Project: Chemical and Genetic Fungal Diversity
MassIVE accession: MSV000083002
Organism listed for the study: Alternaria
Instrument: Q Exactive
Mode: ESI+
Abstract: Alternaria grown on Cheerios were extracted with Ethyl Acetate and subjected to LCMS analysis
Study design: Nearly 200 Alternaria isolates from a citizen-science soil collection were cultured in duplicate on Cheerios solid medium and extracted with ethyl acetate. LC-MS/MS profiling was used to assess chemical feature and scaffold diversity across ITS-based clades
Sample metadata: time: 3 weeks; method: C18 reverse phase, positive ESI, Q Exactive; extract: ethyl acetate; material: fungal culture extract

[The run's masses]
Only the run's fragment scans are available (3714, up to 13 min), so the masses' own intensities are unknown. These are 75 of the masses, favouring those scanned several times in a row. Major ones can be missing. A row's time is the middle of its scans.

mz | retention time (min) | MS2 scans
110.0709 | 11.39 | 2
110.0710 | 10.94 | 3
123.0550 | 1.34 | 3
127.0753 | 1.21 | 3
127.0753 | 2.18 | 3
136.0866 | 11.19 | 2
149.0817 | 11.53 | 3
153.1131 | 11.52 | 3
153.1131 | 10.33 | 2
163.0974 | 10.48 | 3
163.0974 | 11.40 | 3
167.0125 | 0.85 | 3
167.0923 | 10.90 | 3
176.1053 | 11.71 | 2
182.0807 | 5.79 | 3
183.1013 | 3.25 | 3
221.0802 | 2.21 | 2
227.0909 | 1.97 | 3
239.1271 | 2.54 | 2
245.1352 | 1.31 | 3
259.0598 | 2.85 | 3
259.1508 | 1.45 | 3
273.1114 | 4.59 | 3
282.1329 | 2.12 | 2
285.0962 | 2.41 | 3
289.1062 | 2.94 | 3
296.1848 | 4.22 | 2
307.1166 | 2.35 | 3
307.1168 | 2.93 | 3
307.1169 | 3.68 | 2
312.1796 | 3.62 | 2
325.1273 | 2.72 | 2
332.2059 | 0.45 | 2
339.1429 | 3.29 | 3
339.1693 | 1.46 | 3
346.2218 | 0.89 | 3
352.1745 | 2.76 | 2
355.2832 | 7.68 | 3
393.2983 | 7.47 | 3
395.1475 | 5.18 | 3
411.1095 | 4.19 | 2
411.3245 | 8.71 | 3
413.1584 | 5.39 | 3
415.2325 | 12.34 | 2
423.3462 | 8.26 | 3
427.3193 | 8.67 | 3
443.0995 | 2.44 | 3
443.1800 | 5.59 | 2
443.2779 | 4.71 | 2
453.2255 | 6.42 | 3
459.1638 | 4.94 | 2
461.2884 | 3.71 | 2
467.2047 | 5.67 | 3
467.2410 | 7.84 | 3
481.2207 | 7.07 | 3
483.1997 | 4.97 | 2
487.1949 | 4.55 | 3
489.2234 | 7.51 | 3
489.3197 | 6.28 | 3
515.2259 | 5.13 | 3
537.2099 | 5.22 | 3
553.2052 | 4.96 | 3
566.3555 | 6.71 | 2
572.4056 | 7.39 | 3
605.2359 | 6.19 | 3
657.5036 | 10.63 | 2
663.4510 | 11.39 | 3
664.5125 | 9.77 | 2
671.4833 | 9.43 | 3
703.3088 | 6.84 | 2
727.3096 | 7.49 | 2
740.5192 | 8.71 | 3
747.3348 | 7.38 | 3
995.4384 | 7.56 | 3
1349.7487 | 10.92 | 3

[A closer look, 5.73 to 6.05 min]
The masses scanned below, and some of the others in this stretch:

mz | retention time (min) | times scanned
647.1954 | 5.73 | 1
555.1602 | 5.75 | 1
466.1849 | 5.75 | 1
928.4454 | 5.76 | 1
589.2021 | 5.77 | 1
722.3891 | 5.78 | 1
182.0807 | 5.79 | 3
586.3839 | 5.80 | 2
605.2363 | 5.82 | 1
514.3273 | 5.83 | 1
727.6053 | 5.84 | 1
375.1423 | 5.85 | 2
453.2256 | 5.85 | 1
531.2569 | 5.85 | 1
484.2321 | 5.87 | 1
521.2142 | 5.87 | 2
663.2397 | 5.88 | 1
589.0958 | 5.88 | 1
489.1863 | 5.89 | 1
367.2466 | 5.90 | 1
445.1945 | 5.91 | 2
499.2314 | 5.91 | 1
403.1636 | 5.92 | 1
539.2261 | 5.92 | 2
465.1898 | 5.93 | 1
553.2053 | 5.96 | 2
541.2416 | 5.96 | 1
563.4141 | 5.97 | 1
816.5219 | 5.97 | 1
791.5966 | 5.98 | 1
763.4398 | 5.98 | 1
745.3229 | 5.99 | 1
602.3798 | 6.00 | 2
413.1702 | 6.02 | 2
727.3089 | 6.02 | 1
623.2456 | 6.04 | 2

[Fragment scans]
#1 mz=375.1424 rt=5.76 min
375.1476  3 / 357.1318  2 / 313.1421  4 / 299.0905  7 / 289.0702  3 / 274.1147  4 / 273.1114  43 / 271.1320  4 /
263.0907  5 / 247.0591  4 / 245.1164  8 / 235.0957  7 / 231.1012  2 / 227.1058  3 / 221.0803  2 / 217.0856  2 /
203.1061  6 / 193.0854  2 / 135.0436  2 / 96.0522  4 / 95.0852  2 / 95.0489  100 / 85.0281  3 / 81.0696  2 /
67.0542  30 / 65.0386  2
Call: Composition C20H23O7+; not identified further. Estimated probability 0.96.
Peaks: m/z 67.0542 C5H7+; m/z 95.0489 C6H7O+; m/z 203.1061 C13H15O2+; m/z 235.0957 C13H15O4+; m/z 245.1164 C15H17O3+; m/z 263.0907 C14H15O5+; m/z 273.1114 C16H17O4+; m/z 299.0905 C17H15O5+ loss of C3H8O2

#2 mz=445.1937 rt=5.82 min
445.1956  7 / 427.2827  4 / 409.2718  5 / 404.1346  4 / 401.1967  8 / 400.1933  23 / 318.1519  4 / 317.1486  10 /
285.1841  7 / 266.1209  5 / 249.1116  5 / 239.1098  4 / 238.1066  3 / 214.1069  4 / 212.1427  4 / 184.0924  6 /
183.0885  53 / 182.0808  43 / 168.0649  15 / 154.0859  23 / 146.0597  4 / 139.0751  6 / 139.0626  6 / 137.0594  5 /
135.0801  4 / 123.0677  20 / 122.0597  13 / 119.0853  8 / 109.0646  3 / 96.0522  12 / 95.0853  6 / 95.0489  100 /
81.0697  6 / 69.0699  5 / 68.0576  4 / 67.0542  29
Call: Candidate ion formulas, none certain: C21H30N2NaO7+ 0.08. Small ions: 168.0649 C8H10NO3+, 154.0859 C8H12NO2+, 122.0597 C7H8NO+, 119.0853 C9H11+, 95.0853 C7H11+, 95.0489 C6H7O+, 81.0697 C6H9+, 69.0699 C5H9+, 67.0542 C5H7+.

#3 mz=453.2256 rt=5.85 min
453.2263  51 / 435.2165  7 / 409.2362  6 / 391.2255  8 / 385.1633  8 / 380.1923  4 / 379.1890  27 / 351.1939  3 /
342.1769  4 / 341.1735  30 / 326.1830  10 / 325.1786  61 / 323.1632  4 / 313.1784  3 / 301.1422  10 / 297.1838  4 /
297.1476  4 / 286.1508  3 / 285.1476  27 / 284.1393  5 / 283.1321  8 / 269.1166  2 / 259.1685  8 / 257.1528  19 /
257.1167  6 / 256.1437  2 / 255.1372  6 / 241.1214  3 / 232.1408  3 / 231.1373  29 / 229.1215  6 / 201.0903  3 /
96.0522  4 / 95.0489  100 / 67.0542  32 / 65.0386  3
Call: Composition C27H33O6+; not identified further. Estimated probability 0.94.
Peaks: m/z 67.0542 C5H7+; m/z 95.0489 C6H7O+; m/z 229.1215 C15H17O2+; m/z 231.1373 C15H19O2+; m/z 255.1372 C17H19O2+; m/z 257.1167 C16H17O3+; m/z 257.1528 C17H21O2+; m/z 259.1685 C17H23O2+; m/z 283.1321 C18H19O3+; m/z 285.1476 C18H21O3+; m/z 297.1476 C19H21O3+; m/z 301.1422 C18H21O4+; m/z 323.1632 C21H23O3+; m/z 325.1786 C21H25O3+; m/z 341.1735 C21H25O4+; m/z 379.1890 C24H27O4+ loss of C3H6O2; m/z 385.1633 C22H25O6+ loss of C5H8; m/z 391.2255 C26H31O3+ loss of CH2O3; m/z 409.2362 C26H33O4+ loss of CO2; m/z 435.2165 C27H31O5+ loss of H2O; m/z 453.2263 C27H33O6+ (precursor)

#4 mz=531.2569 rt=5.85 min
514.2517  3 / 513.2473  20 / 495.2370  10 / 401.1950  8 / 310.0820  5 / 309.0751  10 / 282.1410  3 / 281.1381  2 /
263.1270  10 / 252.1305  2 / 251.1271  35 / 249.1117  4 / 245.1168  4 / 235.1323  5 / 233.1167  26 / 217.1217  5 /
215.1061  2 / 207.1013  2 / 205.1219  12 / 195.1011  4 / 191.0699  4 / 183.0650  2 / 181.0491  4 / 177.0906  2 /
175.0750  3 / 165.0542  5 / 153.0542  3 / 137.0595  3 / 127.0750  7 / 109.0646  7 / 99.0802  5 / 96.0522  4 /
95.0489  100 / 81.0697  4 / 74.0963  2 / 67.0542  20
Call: Composition C29H39O9+; not identified further. Estimated probability 0.99.
Peaks: m/z 67.0542 C5H7+; m/z 81.0697 C6H9+; m/z 95.0489 C6H7O+; m/z 99.0802 C6H11O+; m/z 109.0646 C7H9O+; m/z 127.0750 C7H11O2+; m/z 165.0542 C9H9O3+; m/z 205.1219 C13H17O2+; m/z 217.1217 C14H17O2+; m/z 233.1167 C14H17O3+; m/z 235.1323 C14H19O3+; m/z 245.1168 C15H17O3+; m/z 249.1117 C14H17O4+; m/z 251.1271 C14H19O4+; m/z 263.1270 C15H19O4+; m/z 401.1950 C23H29O6+; m/z 495.2370 C29H35O7+ loss of 2 H2O; m/z 513.2473 C29H37O8+ loss of H2O

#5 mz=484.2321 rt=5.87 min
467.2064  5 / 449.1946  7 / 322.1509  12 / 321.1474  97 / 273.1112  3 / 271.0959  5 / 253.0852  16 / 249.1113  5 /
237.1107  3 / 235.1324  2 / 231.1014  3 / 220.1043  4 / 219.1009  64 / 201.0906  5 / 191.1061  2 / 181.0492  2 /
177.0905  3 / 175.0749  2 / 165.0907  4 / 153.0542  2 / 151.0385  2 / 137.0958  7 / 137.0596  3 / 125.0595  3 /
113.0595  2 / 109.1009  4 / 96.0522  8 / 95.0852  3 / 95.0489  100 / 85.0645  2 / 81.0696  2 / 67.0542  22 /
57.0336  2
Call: Composition C27H34NO7+; not identified further. Estimated probability 0.98.
Peaks: m/z 67.0542 C5H7+; m/z 95.0489 C6H7O+; m/z 137.0958 C9H13O+; m/z 201.0906 C13H13O2+; m/z 219.1009 C13H15O3+; m/z 249.1113 C14H17O4+; m/z 253.0852 C16H13O3+; m/z 271.0959 C16H15O4+; m/z 321.1474 C21H21O3+; m/z 449.1946 C27H29O6+ loss of H2O + NH3; m/z 467.2064 C27H31O7+ loss of NH3

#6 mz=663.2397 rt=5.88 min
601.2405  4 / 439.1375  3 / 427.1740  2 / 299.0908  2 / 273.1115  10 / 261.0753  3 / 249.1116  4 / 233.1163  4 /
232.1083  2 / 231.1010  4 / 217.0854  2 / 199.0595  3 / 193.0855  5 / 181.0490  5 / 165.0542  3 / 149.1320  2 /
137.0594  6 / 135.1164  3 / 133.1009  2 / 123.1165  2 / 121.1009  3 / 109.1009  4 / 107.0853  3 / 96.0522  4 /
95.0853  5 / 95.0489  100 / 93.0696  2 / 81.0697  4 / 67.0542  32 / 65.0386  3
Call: Candidate ion formulas, none certain: C36H39O12+ 0.57; C34H40NaO12+ 0.24. Top candidate: [M+H]+ of C36H38O12. Assuming C36H39O12+: assigned ions: 601.2405 C35H37O9+, 273.1115 C16H17O4+, 249.1116 C14H17O4+, 231.1010 C14H15O3+, 193.0855 C11H13O3+, 181.0490 C9H9O4+, 137.0594 C8H9O2+, 109.1009 C8H13+, 95.0853 C7H11+, 95.0489 C6H7O+, 81.0697 C6H9+, 67.0542 C5H7+.

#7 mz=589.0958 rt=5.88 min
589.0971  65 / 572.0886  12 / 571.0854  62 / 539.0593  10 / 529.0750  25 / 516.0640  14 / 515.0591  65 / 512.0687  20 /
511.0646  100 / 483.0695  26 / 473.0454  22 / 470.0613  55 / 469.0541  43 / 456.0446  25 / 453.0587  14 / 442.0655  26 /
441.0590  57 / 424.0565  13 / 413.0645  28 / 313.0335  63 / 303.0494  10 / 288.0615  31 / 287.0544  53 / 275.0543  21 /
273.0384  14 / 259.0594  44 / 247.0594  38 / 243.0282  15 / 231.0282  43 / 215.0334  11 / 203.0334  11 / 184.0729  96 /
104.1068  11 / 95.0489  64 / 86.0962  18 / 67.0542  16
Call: Precursor ion composition C30H21O13+; no structure assigned.
Peaks: m/z 67.0542 C5H7+; m/z 95.0489 C6H7O+; m/z 203.0334 C11H7O4+; m/z 215.0334 C12H7O4+; m/z 231.0282 C12H7O5+; m/z 243.0282 C13H7O5+; m/z 247.0594 C13H11O5+; m/z 259.0594 C14H11O5+; m/z 273.0384 C14H9O6+; m/z 275.0543 C14H11O6+; m/z 287.0544 C15H11O6+; m/z 288.0615 C15H12O6+•; m/z 303.0494 C15H11O7+; m/z 313.0335 C16H9O7+; m/z 413.0645 C24H13O7+; m/z 441.0590 C25H13O8+; m/z 442.0655 C25H14O8+•; m/z 470.0613 C26H14O9+•; m/z 483.0695 C27H15O9+; m/z 511.0646 C28H15O10+ loss of C2H6O3; m/z 515.0591 C27H15O11+ loss of C3H6O2; m/z 529.0750 C28H17O11+ loss of C2H4O2; m/z 539.0593 C29H15O11+; m/z 571.0854 C30H19O12+ loss of H2O; m/z 589.0971 C30H21O13+ (precursor)

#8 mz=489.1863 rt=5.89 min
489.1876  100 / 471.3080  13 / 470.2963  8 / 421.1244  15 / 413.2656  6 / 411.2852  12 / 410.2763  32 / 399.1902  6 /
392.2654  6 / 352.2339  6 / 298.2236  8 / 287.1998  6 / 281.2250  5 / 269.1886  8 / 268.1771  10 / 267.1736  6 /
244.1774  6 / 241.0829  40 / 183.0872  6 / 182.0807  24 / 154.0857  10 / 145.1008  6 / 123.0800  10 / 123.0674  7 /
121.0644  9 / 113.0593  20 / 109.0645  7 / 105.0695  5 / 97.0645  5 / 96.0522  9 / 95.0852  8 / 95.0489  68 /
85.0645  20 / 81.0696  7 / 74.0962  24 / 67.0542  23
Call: C27H30NaO7+; most likely C27H30O7 as [M+Na]+. No structure assigned. Another ion of the same compound would help confirm this. Estimated probability 0.89.
Peaks: m/z 67.0542 C5H7+; m/z 81.0696 C6H9+; m/z 85.0645 C5H9O+; m/z 95.0489 C6H7O+; m/z 95.0852 C7H11+; m/z 97.0645 C6H9O+; m/z 105.0695 C8H9+; m/z 109.0645 C7H9O+; m/z 113.0593 C6H9O2+; m/z 121.0644 C8H9O+; m/z 123.0800 C8H11O+; m/z 145.1008 C11H13+; m/z 241.0829 C13H14NaO3+; m/z 267.1736 C19H23O+; m/z 269.1886 C19H25O+; m/z 287.1998 C19H27O2+; m/z 421.1244 C22H22NaO7+ loss of C5H8; m/z 489.1876 C27H30NaO7+ (precursor)

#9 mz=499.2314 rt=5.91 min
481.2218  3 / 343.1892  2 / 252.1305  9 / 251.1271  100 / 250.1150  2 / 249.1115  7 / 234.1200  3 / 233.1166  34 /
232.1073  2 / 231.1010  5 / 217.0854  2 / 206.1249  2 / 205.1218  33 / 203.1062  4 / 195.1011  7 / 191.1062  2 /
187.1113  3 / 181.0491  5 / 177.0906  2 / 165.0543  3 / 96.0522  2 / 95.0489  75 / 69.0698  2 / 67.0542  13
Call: Composition C28H35O8+; not identified further. Estimated probability 1.00.
Chance of each structure for C28H34O8 [M+H]+: Bisvertinol, CC=CC=CC(=O)C1=C(O)C2(C)C3C(C(=O)C=CC=CC)=C(O)C(C)=C(O)C3(C)OC2(O)C(C)(O)C1 0.21; CC=CC=CC(O)=C1C(=O)C(C)=C(O)C2(C)OC3(O)C(C)(O)CC4=C(OC(C=CC)CC4=O)C3(C)C12 0.08; something else 0.71
Peaks: m/z 67.0542 C5H7+; m/z 95.0489 C6H7O+; m/z 181.0491 C9H9O4+; m/z 195.1011 C11H15O3+; m/z 205.1218 C13H17O2+; m/z 231.1010 C14H15O3+; m/z 233.1166 C14H17O3+; m/z 249.1115 C14H17O4+; m/z 251.1271 C14H19O4+

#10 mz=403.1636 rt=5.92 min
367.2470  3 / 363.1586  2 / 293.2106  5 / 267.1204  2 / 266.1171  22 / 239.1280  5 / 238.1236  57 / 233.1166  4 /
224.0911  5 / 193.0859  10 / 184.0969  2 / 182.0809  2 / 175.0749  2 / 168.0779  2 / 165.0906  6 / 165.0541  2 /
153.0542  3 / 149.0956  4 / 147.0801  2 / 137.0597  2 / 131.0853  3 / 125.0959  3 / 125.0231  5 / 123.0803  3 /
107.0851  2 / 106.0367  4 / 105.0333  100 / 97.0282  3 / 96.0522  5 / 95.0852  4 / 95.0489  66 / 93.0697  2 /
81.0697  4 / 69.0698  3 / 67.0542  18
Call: C24H23N2O4+; most likely C24H22N2O4 as [M+H]+. No structure assigned. Estimated probability 0.92.
Peaks: m/z 67.0542 C5H7+; m/z 95.0489 C6H7O+; m/z 105.0333 C7H5O+; m/z 125.0231 C6H5O3+; m/z 165.0906 C10H13O2+; m/z 193.0859 C11H13O3+; m/z 224.0911 C11H14NO4+; m/z 266.1171 C17H16NO2+

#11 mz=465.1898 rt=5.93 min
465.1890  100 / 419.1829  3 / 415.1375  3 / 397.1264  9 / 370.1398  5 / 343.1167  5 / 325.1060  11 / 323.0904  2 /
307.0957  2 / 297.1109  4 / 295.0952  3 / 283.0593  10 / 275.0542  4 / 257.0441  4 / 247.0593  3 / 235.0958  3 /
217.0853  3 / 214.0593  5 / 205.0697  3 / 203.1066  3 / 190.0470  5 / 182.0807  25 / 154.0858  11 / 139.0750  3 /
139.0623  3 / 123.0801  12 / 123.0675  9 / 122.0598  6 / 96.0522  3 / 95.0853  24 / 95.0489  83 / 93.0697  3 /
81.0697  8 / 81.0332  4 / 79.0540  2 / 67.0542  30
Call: Composition C27H29O7+; not identified further. Estimated probability 0.99.
Peaks: m/z 67.0542 C5H7+; m/z 81.0332 C5H5O+; m/z 81.0697 C6H9+; m/z 95.0489 C6H7O+; m/z 95.0853 C7H11+; m/z 123.0801 C8H11O+; m/z 257.0441 C14H9O5+; m/z 275.0542 C14H11O6+; m/z 283.0593 C16H11O5+; m/z 297.1109 C18H17O4+; m/z 325.1060 C19H17O5+; m/z 343.1167 C19H19O6+; m/z 397.1264 C22H21O7+ loss of C5H8; m/z 419.1829 C26H27O5+ loss of CH2O2; m/z 465.1890 C27H29O7+ (precursor)

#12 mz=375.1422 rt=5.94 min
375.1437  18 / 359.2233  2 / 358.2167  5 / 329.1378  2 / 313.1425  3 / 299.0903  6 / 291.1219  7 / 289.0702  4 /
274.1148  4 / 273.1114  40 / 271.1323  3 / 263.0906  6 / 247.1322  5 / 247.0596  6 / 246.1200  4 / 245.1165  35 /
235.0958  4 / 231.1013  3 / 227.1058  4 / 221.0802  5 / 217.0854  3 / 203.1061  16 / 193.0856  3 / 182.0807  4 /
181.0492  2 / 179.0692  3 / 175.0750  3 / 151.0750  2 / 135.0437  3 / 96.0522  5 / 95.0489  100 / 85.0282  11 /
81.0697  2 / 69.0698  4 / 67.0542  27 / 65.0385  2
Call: C20H23O7+; most likely C20H22O7 as [M+H]+. No structure assigned. Estimated probability 0.94.
Peaks: m/z 67.0542 C5H7+; m/z 85.0282 C4H5O2+; m/z 95.0489 C6H7O+; m/z 203.1061 C13H15O2+; m/z 221.0802 C12H13O4+; m/z 227.1058 C15H15O2+; m/z 235.0958 C13H15O4+; m/z 245.1165 C15H17O3+; m/z 247.0596 C13H11O5+; m/z 247.1322 C15H19O3+; m/z 263.0906 C14H15O5+; m/z 273.1114 C16H17O4+; m/z 291.1219 C16H19O5+ loss of C4H4O2; m/z 299.0903 C17H15O5+ loss of C3H8O2; m/z 375.1437 C20H23O7+ (precursor)

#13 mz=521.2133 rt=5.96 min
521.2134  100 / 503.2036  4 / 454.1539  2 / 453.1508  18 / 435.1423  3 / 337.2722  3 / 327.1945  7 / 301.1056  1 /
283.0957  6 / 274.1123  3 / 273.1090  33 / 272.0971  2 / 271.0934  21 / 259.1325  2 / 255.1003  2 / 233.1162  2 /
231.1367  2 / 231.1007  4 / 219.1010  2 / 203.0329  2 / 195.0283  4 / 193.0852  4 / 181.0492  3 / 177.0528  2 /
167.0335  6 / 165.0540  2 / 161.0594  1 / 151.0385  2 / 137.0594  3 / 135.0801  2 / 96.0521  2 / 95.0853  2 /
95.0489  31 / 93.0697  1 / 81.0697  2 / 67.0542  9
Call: C28H34NaO8+; most likely C28H34O8 as [M+Na]+. No structure assigned. Estimated probability 0.99.
Peaks: m/z 67.0542 C5H7+; m/z 81.0697 C6H9+; m/z 93.0697 C7H9+; m/z 95.0489 C6H7O+; m/z 95.0853 C7H11+; m/z 135.0801 C9H11O+; m/z 137.0594 C8H9O2+; m/z 151.0385 C8H7O3+; m/z 161.0594 C10H9O2+; m/z 165.0540 C9H9O3+; m/z 167.0335 C8H7O4+; m/z 181.0492 C9H9O4+; m/z 193.0852 C11H13O3+; m/z 195.0283 C9H7O5+; m/z 203.0329 C11H7O4+; m/z 219.1010 C13H15O3+; m/z 231.1007 C14H15O3+; m/z 231.1367 C15H19O2+; m/z 233.1162 C14H17O3+; m/z 255.1003 C16H15O3+; m/z 259.1325 C16H19O3+; m/z 271.0934 C14H16NaO4+; m/z 273.1090 C14H18NaO4+; m/z 283.0957 C17H15O4+; m/z 301.1056 C17H17O5+; m/z 327.1945 C21H27O3+; m/z 453.1508 C23H26NaO8+ loss of C5H8; m/z 503.2036 C28H32NaO7+ loss of H2O; m/z 521.2134 C28H34NaO8+ (precursor)

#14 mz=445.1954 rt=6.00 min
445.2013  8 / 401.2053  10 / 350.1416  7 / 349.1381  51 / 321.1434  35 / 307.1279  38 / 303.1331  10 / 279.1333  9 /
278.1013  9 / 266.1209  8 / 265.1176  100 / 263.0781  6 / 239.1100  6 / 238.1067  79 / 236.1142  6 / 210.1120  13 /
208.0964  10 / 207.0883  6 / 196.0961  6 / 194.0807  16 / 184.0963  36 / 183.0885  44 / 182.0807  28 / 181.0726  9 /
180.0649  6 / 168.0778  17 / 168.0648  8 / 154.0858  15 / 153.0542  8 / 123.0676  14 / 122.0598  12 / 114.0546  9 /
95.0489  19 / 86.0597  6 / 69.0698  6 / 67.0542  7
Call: Ion formula probably C23H29N2O7+. Estimated probability 0.58.
Peaks: m/z 67.0542 C5H7+; m/z 69.0698 C5H9+; m/z 86.0597 C4H8NO+; m/z 95.0489 C6H7O+; m/z 114.0546 C5H8NO2+; m/z 122.0598 C7H8NO+; m/z 123.0676 C7H9NO+•; m/z 153.0542 C8H9O3+; m/z 154.0858 C8H12NO2+; m/z 168.0648 C8H10NO3+; m/z 168.0778 C9H12O3+•; m/z 180.0649 C9H10NO3+; m/z 182.0807 C9H12NO3+; m/z 183.0885 C9H13NO3+•; m/z 184.0963 C9H14NO3+; m/z 194.0807 C10H12NO3+; m/z 196.0961 C10H14NO3+; m/z 208.0964 C11H14NO3+; m/z 210.1120 C11H16NO3+; m/z 238.1067 C12H16NO4+; m/z 265.1176 C13H17N2O4+; m/z 278.1013 C14H16NO5+; m/z 279.1333 C14H19N2O4+; m/z 303.1331 C16H19N2O4+; m/z 307.1279 C15H19N2O5+; m/z 321.1434 C16H21N2O5+; m/z 349.1381 C17H21N2O6+ loss of C6H8O; m/z 401.2053 C22H29N2O5+ loss of CO2

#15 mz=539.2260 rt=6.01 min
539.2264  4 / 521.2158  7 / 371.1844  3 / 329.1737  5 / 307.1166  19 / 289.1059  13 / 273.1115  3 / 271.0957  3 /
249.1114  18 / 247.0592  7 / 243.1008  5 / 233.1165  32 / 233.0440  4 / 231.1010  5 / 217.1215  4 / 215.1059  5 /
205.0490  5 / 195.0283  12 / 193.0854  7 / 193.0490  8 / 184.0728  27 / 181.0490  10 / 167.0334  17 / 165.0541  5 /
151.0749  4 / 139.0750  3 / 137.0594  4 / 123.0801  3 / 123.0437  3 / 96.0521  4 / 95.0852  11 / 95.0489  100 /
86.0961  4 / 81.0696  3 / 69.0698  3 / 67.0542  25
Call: Composition C30H35O9+; not identified further. Estimated probability 1.00.
Peaks: m/z 67.0542 C5H7+; m/z 95.0489 C6H7O+; m/z 95.0852 C7H11+; m/z 137.0594 C8H9O2+; m/z 165.0541 C9H9O3+; m/z 167.0334 C8H7O4+; m/z 181.0490 C9H9O4+; m/z 193.0490 C10H9O4+; m/z 193.0854 C11H13O3+; m/z 195.0283 C9H7O5+; m/z 205.0490 C11H9O4+; m/z 215.1059 C14H15O2+; m/z 231.1010 C14H15O3+; m/z 233.1165 C14H17O3+; m/z 243.1008 C15H15O3+; m/z 247.0592 C13H11O5+; m/z 249.1114 C14H17O4+; m/z 289.1059 C16H17O5+; m/z 307.1166 C16H19O6+; m/z 329.1737 C20H25O4+; m/z 521.2158 C30H33O8+ loss of H2O; m/z 539.2264 C30H35O9+ (precursor)

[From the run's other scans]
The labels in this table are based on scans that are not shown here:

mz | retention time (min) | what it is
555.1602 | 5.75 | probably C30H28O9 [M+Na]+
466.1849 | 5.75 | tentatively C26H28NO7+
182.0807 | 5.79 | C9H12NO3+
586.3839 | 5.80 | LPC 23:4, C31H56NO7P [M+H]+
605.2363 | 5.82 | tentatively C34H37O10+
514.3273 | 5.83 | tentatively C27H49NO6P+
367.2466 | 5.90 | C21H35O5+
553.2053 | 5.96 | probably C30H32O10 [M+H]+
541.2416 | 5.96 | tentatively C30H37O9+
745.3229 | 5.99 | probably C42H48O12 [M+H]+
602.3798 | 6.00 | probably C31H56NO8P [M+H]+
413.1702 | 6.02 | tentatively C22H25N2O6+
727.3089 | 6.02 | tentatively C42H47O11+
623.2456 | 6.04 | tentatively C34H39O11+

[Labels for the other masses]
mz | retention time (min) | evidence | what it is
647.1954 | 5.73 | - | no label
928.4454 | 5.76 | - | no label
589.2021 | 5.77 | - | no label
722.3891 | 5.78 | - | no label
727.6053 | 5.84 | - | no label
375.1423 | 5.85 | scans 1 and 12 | probably C20H22O7 [M+H]+
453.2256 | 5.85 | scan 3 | C27H33O6+
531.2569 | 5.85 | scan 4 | C29H39O9+
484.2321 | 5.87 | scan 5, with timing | probably [M+NH4]+ of the molecule that gives 489.1863 (C27H30O7)
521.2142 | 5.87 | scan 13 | probably C28H34O8 [M+Na]+
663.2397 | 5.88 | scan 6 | no label
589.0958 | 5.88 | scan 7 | C30H21O13+
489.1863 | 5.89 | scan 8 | probably C27H30O7 [M+Na]+
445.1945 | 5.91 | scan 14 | tentatively C23H29N2O7+
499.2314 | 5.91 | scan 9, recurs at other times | C28H35O8+ (perhaps background, or a peak's tail)
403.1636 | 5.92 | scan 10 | probably C24H22N2O4 [M+H]+
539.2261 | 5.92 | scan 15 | C30H35O9+
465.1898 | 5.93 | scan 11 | C27H29O7+
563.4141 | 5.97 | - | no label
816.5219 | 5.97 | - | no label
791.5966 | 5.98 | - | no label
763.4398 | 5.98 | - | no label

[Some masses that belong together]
- At 5.89 min, 2 masses probably come from one molecule, C27H30O7: 489.1863 [M+Na]+ and 484.2321 [M+NH4]+.